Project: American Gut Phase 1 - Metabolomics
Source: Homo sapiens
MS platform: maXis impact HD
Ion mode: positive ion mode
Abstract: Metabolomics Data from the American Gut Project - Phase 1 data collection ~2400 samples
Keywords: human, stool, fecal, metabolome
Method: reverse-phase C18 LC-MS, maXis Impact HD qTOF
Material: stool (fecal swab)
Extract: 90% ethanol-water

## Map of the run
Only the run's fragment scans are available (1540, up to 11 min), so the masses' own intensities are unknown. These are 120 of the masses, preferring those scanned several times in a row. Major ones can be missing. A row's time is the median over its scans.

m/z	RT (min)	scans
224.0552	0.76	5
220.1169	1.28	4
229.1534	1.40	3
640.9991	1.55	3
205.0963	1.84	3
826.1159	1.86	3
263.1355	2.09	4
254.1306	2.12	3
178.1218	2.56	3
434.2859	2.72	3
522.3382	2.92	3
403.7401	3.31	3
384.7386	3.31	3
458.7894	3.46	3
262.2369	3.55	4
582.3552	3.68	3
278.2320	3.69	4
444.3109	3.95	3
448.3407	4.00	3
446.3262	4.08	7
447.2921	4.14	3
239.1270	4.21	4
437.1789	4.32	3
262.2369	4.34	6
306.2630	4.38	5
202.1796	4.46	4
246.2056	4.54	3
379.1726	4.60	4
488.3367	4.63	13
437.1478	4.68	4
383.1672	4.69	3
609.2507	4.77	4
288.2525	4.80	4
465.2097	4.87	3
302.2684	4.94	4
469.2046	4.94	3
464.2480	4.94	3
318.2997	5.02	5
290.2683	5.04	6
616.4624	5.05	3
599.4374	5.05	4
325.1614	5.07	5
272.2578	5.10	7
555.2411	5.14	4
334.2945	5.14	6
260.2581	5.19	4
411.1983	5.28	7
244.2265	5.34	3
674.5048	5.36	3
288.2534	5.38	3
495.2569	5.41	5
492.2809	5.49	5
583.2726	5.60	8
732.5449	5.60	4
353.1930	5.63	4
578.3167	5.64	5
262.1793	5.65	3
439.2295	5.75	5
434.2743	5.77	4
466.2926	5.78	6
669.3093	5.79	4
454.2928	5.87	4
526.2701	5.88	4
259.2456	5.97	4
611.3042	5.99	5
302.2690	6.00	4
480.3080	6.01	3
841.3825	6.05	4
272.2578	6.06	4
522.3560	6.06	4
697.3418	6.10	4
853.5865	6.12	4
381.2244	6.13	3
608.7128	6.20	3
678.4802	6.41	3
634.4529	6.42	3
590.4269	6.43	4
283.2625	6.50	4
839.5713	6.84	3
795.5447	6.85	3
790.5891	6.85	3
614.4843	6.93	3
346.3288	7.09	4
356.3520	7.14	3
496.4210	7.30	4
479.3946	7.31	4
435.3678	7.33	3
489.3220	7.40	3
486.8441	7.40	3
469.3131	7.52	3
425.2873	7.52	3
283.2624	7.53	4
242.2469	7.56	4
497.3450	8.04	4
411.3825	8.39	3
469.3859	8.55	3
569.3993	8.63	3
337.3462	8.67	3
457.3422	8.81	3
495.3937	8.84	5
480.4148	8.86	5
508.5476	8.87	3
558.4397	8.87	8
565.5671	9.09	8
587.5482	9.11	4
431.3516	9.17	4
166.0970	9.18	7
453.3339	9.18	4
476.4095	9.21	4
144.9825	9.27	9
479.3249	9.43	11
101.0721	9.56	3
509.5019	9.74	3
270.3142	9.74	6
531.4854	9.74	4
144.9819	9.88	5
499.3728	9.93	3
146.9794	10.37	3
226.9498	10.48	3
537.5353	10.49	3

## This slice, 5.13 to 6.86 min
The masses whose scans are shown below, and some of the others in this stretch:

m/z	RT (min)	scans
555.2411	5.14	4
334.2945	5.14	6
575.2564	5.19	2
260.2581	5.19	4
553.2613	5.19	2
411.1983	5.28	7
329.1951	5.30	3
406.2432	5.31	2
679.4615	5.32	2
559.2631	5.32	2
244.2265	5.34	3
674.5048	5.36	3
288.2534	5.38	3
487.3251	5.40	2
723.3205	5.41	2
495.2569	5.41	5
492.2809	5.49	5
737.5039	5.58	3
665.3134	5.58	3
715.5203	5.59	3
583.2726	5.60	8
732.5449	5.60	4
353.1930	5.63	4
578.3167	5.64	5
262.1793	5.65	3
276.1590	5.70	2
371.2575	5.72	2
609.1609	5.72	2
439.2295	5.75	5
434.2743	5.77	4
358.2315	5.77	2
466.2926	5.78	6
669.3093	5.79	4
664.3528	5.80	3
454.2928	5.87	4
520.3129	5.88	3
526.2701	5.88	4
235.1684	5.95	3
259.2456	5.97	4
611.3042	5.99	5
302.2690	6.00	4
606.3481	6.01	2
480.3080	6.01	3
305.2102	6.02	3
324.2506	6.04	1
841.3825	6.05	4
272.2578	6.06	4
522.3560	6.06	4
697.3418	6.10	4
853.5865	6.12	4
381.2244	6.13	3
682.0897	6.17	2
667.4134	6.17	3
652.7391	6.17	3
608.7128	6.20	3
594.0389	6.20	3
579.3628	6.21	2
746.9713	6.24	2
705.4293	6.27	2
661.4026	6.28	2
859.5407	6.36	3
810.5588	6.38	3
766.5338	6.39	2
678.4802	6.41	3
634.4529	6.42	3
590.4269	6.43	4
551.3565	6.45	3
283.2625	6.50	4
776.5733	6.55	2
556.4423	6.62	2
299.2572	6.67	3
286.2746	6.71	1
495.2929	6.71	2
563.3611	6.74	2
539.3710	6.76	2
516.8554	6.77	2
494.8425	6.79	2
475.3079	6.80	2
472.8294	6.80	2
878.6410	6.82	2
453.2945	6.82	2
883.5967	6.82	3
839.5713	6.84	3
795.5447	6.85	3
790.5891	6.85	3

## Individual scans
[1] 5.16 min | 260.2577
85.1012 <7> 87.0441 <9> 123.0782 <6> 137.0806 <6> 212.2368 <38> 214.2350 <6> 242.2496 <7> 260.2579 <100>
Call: Best ion formula, uncertain: C15H34NO2+.
Annotated peaks: 260.2579 precursor; 242.2496 C15H32NO+ loss of H2O; 212.2368 C14H30N+ loss of CH4O2; 87.0441 C4H7O2+; 85.1012 C6H13+
Ranked candidates for C15H33NO2 [M+H]+: 3-(dodecylamino)propane-1,2-diol, CCCCCCCCCCCCNCC(O)CO 0.14; not listed 0.86

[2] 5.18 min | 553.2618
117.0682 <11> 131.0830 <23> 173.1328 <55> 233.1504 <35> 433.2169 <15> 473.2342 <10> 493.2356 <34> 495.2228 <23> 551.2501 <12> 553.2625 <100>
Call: Ion formula C26H42NaO11+; adduct and structure open. This scan alone may not settle the call.

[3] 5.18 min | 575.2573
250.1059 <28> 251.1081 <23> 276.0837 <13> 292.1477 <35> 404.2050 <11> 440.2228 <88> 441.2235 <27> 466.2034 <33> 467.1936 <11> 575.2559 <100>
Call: Likely formula C33H35FN2O6 ([M+H]+, ion C33H36FN2O6+). Class: Pyrroles.
Annotated peaks: 575.2559 precursor; 467.1936 C30H26FNO3+•; 404.2050 C26H27FNO2+; 276.0837 C18H11FNO+

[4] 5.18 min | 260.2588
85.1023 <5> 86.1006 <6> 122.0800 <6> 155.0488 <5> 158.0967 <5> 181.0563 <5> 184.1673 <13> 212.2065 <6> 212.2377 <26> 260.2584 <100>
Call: Best ion formula, uncertain: C15H34NO2+.

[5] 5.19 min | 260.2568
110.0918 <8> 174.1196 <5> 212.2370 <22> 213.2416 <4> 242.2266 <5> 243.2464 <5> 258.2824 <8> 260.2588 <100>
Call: Best ion formula, uncertain: C15H34NO2+. This scan alone may not settle the call.

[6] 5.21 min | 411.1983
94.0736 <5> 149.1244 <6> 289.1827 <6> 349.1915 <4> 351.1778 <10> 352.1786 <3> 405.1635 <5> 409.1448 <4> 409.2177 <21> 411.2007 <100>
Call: Ion formula C19H32NaO8+; adduct and structure open. This scan alone may not settle the call.

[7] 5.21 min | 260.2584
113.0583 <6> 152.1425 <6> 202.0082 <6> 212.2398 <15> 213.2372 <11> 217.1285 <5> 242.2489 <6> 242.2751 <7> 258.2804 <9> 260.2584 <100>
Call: Best ion formula, uncertain: C15H34NO2+.

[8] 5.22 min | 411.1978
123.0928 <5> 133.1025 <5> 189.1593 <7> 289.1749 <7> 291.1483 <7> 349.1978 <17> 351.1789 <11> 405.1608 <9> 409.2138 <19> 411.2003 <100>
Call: Ion formula C19H32NaO8+; adduct and structure open. This scan alone may not settle the call.

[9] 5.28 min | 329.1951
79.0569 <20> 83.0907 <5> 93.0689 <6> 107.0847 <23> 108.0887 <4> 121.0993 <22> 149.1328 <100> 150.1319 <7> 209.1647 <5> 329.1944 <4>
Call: Likely formula C17H28O6 ([M+H]+, ion C17H29O6+). This scan alone may not settle the call.
Annotated peaks: 329.1944 precursor; 149.1328 C11H17+

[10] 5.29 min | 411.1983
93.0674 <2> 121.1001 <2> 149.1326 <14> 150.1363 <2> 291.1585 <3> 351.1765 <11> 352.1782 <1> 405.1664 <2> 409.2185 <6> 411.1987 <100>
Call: Ion formula C19H32NaO8+; adduct and structure open. This scan alone may not settle the call.

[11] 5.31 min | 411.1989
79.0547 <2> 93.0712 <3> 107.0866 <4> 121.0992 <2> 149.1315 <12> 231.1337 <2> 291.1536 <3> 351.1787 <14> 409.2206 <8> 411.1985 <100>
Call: Best ion formula, uncertain: C19H32NaO8+. This scan alone may not settle the call.
Annotated peaks: 411.1985 precursor; 351.1787 C17H28NaO6+ loss of C2H4O2; 107.0866 C8H11+; 79.0547 C6H7+

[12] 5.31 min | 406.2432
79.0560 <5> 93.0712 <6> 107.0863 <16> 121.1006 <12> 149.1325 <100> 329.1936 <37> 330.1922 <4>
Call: Best ion formula, uncertain: C19H36NO8+. This scan alone may not settle the call.
Annotated peaks: 330.1922 C16H28NO6+ loss of C3H8O2; 149.1325 C11H17+; 121.1006 C9H13+; 107.0863 C8H11+

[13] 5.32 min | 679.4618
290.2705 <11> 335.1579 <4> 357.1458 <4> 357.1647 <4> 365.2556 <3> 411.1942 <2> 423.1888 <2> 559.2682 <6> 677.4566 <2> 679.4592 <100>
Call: Best ion formula, uncertain: C33H68NaO12+. This ion alone may not settle the call.

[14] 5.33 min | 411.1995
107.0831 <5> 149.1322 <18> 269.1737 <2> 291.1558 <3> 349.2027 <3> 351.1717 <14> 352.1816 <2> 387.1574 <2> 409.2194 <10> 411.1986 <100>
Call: Best ion formula, uncertain: C19H32NaO8+.

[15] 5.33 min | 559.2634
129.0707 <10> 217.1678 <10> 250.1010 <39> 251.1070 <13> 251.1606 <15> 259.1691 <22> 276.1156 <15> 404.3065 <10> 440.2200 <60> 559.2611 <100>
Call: Best ion formula, uncertain: C33H36FN2O5+. Class: Pyrroles.
Annotated peaks: 559.2611 precursor; 259.1691 C17H23O2+; 251.1606 C10H23N2O5+

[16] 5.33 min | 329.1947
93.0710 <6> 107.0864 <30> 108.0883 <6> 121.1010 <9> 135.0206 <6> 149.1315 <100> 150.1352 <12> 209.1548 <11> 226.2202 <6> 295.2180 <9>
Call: Best ion formula, uncertain: C17H29O6+. This scan alone may not settle the call.

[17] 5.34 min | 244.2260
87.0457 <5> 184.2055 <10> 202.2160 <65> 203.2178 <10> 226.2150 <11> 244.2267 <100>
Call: Likely formula C14H29NO2 ([M+H]+, ion C14H30NO2+). This scan alone may not settle the call.
Annotated peaks: 244.2267 precursor; 202.2160 C12H28NO+ loss of C2H2O; 184.2055 C12H26N+ loss of C2H4O2
Ranked candidates for C14H29NO2 [M+H]+: N-lauroylethanolamine, CCCCCCCCCCCC(=O)NCCO 0.23; not listed 0.77

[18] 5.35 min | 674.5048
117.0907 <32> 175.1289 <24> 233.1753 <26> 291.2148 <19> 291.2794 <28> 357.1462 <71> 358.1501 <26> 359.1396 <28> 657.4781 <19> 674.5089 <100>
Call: Best ion formula, uncertain: C33H72NO12+. This scan alone may not settle the call.

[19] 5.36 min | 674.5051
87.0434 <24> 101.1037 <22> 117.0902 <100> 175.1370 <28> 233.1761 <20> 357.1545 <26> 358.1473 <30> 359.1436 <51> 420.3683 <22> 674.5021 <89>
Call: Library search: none. No formula scored well. By mass alone: 87.0434 C4H7O2+.

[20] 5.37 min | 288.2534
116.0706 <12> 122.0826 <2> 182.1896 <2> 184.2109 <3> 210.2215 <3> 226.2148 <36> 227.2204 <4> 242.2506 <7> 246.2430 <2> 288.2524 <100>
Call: Ion formula C16H34NO3+; adduct and structure open. This scan alone may not settle the call.

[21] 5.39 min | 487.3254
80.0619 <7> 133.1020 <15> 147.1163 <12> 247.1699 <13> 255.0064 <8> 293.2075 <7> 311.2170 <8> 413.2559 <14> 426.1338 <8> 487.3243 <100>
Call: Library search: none. No formula scored well. By mass alone: 133.1020 C10H13+.

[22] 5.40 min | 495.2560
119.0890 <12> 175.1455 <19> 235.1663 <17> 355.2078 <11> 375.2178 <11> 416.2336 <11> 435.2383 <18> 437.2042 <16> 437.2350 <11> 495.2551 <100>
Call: Best ion formula, uncertain: C24H40NaO9+. This scan alone may not settle the call.

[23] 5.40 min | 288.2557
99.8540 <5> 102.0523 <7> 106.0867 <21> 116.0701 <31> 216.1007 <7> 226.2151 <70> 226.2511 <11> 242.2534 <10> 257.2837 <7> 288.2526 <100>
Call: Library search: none. No formula scored well. By mass alone: 106.0867 C4H12NO2+.

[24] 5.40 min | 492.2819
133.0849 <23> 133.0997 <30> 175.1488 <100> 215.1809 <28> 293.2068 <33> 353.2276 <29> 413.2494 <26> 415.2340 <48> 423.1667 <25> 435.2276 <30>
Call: Ion formula C23H42NO10+; adduct and structure open. This scan alone may not settle the call.

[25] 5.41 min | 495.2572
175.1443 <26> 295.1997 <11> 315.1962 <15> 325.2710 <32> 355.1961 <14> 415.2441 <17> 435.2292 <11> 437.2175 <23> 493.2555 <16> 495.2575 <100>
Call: Best ion formula, uncertain: C26H39O9+. This scan alone may not settle the call.

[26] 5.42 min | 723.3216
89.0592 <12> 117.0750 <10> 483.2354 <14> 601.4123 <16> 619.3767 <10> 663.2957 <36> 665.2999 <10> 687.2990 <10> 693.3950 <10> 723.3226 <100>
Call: Best ion formula, uncertain: C34H52NaO15+. This scan alone may not settle the call.

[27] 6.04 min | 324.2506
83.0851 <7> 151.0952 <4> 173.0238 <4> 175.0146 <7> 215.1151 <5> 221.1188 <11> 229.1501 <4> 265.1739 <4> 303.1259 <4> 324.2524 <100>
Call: Ion formula C17H35NNaO3+; adduct and structure open. This ion alone may not settle the call.

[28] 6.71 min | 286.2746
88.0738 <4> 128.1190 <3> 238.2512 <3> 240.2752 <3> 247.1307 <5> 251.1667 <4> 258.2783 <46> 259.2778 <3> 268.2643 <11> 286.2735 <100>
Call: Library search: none. No formula scored well. Mass differences fit H2O to 268.2643.

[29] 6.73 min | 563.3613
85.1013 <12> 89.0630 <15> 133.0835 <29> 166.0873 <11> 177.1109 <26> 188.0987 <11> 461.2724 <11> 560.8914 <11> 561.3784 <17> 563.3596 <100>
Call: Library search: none. No formula scored well. By mass alone: 85.1013 C6H13+.

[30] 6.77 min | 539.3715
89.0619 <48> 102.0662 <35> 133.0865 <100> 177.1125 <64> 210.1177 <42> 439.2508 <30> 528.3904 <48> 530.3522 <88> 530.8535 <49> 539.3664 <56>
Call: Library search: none. No formula scored well. By mass alone: 133.0865 C6H13O3+, 102.0662 C3H8N3O+. Often a marker: 133.0865 (polyethylene glycol unit); isomers are possible.

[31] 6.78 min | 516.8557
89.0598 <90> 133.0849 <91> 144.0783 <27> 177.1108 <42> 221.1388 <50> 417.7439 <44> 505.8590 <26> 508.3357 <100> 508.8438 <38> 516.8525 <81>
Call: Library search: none. No formula scored well. By mass alone: 89.0598 C4H9O2+. Often a marker: 89.0598 (polyethylene glycol unit); isomers are possible.

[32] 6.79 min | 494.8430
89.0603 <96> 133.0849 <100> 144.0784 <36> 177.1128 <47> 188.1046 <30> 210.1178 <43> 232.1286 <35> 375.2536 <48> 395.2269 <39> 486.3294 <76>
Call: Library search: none. No formula scored well. By mass alone: 89.0603 C4H9O2+. Often a marker: 89.0603 (polyethylene glycol unit); isomers are possible.

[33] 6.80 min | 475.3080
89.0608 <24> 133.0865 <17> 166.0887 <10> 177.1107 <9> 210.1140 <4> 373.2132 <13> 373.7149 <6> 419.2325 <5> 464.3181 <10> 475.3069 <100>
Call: Best ion formula, uncertain: C28H43O6+. This scan alone may not settle the call.

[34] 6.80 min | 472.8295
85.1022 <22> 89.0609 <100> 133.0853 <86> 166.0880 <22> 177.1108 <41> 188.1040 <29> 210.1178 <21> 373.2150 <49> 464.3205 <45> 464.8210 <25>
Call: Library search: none. No formula scored well. By mass alone: 89.0609 C4H9O2+, 85.1022 C6H13+. Often a marker: 89.0609 (polyethylene glycol unit); isomers are possible.

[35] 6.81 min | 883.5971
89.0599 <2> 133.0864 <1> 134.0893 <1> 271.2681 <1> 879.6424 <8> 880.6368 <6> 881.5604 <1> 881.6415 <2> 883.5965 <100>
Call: Best ion formula, uncertain: C43H88NaO16+. This ion alone may not settle the call.

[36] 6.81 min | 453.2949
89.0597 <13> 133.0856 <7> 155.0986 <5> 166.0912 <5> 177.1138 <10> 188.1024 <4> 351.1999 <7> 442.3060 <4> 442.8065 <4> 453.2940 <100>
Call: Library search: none. No formula scored well. By mass alone: 89.0597 C4H9O2+. Often a marker: 89.0597 (polyethylene glycol unit); isomers are possible.

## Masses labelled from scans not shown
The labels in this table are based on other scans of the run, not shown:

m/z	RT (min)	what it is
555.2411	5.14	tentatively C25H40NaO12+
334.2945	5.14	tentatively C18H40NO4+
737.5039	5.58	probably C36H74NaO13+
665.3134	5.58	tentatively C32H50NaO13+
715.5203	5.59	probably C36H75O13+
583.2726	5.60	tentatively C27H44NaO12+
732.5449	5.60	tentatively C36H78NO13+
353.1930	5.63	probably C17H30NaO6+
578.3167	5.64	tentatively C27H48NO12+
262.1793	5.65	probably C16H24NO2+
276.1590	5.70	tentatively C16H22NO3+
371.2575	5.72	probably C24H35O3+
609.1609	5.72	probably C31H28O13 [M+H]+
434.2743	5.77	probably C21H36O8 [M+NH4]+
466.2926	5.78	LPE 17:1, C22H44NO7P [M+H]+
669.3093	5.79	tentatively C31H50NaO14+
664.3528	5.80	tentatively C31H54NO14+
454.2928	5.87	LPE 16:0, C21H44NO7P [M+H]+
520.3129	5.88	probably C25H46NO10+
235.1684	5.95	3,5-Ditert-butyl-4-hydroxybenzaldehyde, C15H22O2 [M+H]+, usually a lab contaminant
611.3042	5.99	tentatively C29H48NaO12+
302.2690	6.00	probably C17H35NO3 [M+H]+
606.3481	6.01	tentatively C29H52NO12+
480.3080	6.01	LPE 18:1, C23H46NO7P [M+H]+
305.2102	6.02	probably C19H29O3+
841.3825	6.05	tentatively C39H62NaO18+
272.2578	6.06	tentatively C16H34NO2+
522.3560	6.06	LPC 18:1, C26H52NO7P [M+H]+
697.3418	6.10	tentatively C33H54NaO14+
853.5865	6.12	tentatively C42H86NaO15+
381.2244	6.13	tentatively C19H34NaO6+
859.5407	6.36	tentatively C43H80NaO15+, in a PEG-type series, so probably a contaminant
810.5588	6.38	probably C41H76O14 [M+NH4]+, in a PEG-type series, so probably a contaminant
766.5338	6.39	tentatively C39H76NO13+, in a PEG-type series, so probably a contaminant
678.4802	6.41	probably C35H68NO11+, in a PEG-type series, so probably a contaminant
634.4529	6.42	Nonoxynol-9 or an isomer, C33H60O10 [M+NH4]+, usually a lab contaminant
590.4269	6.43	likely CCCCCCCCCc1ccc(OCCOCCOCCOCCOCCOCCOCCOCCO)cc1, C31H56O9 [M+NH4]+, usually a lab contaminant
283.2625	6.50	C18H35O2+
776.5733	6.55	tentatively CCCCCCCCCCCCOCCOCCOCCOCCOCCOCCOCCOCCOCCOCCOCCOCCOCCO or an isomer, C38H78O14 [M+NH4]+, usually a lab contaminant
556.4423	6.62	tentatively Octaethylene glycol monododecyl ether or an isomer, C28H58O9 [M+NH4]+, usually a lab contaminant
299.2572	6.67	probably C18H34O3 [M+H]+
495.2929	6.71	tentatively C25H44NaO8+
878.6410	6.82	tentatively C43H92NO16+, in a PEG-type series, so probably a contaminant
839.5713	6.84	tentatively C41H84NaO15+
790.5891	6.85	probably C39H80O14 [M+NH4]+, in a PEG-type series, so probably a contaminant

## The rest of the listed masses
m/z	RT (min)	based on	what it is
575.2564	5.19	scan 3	probably C33H35FN2O6 [M+H]+
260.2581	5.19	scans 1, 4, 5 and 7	tentatively C15H34NO2+
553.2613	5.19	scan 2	probably C26H42NaO11+
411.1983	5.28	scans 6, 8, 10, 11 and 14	probably C19H32NaO8+
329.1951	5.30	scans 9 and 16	probably C17H28O6 [M+H]+
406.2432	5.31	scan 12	tentatively C19H36NO8+
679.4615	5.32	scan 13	tentatively C33H68NaO12+
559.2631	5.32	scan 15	tentatively C33H36FN2O5+
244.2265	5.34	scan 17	probably C14H29NO2 [M+H]+
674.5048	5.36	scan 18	tentatively C33H72NO12+
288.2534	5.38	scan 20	probably C16H34NO3+
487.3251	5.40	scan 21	no label
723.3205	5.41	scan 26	tentatively C34H52NaO15+
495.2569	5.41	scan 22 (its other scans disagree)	tentatively C24H40NaO9+
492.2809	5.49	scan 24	probably C23H42NO10+
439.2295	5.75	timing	probably [M+Na]+ of the molecule that gives 434.2743 (C21H36O8)
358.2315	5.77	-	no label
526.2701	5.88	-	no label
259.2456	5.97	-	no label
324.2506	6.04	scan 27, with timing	probably [M+Na]+ of the molecule that gives 302.2690 (C17H35NO3)
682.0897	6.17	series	probably a PEG-type polymer or detergent, one of a series 44.026 Da apart in neutral mass
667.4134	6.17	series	probably a PEG-type polymer or detergent, one of a series 44.026 Da apart in neutral mass
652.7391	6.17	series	probably a PEG-type polymer or detergent, one of a series 44.026 Da apart in neutral mass
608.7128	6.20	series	probably a PEG-type polymer or detergent, one of a series 44.026 Da apart in neutral mass
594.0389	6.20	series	probably a PEG-type polymer or detergent, one of a series 44.026 Da apart in neutral mass
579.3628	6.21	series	probably a PEG-type polymer or detergent, one of a series 44.026 Da apart in neutral mass
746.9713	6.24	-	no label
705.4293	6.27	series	probably a PEG-type polymer or detergent, one of a series 44.026 Da apart in neutral mass
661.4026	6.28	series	probably a PEG-type polymer or detergent, one of a series 44.026 Da apart in neutral mass
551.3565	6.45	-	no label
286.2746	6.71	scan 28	no label
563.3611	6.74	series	probably a PEG-type polymer or detergent, one of a series 44.026 Da apart in neutral mass
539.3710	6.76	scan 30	no label
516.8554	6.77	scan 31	no label
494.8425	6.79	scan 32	no label
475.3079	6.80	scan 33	tentatively C28H43O6+, in a PEG-type series, so probably a contaminant
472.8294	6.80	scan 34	no label
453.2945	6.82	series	probably a PEG-type polymer or detergent, one of a series 44.026 Da apart in neutral mass
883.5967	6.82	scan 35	tentatively C43H88NaO16+
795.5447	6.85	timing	probably [M+Na]+ of the molecule that gives 790.5891 (C39H80O14), in a PEG-type series, so probably a contaminant

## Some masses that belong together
- At 5.77 min, 2 masses probably come from one molecule, C21H36O8: 434.2743 [M+NH4]+ and 439.2295 [M+Na]+.
- At 6.00 min, 2 masses probably come from one molecule, C17H35NO3: 302.2690 [M+H]+ and 324.2506 [M+Na]+.
- At 6.85 min, 2 masses probably come from one molecule, C39H80O14, in a PEG-type series, so probably a contaminant: 790.5891 [M+NH4]+ and 795.5447 [M+Na]+.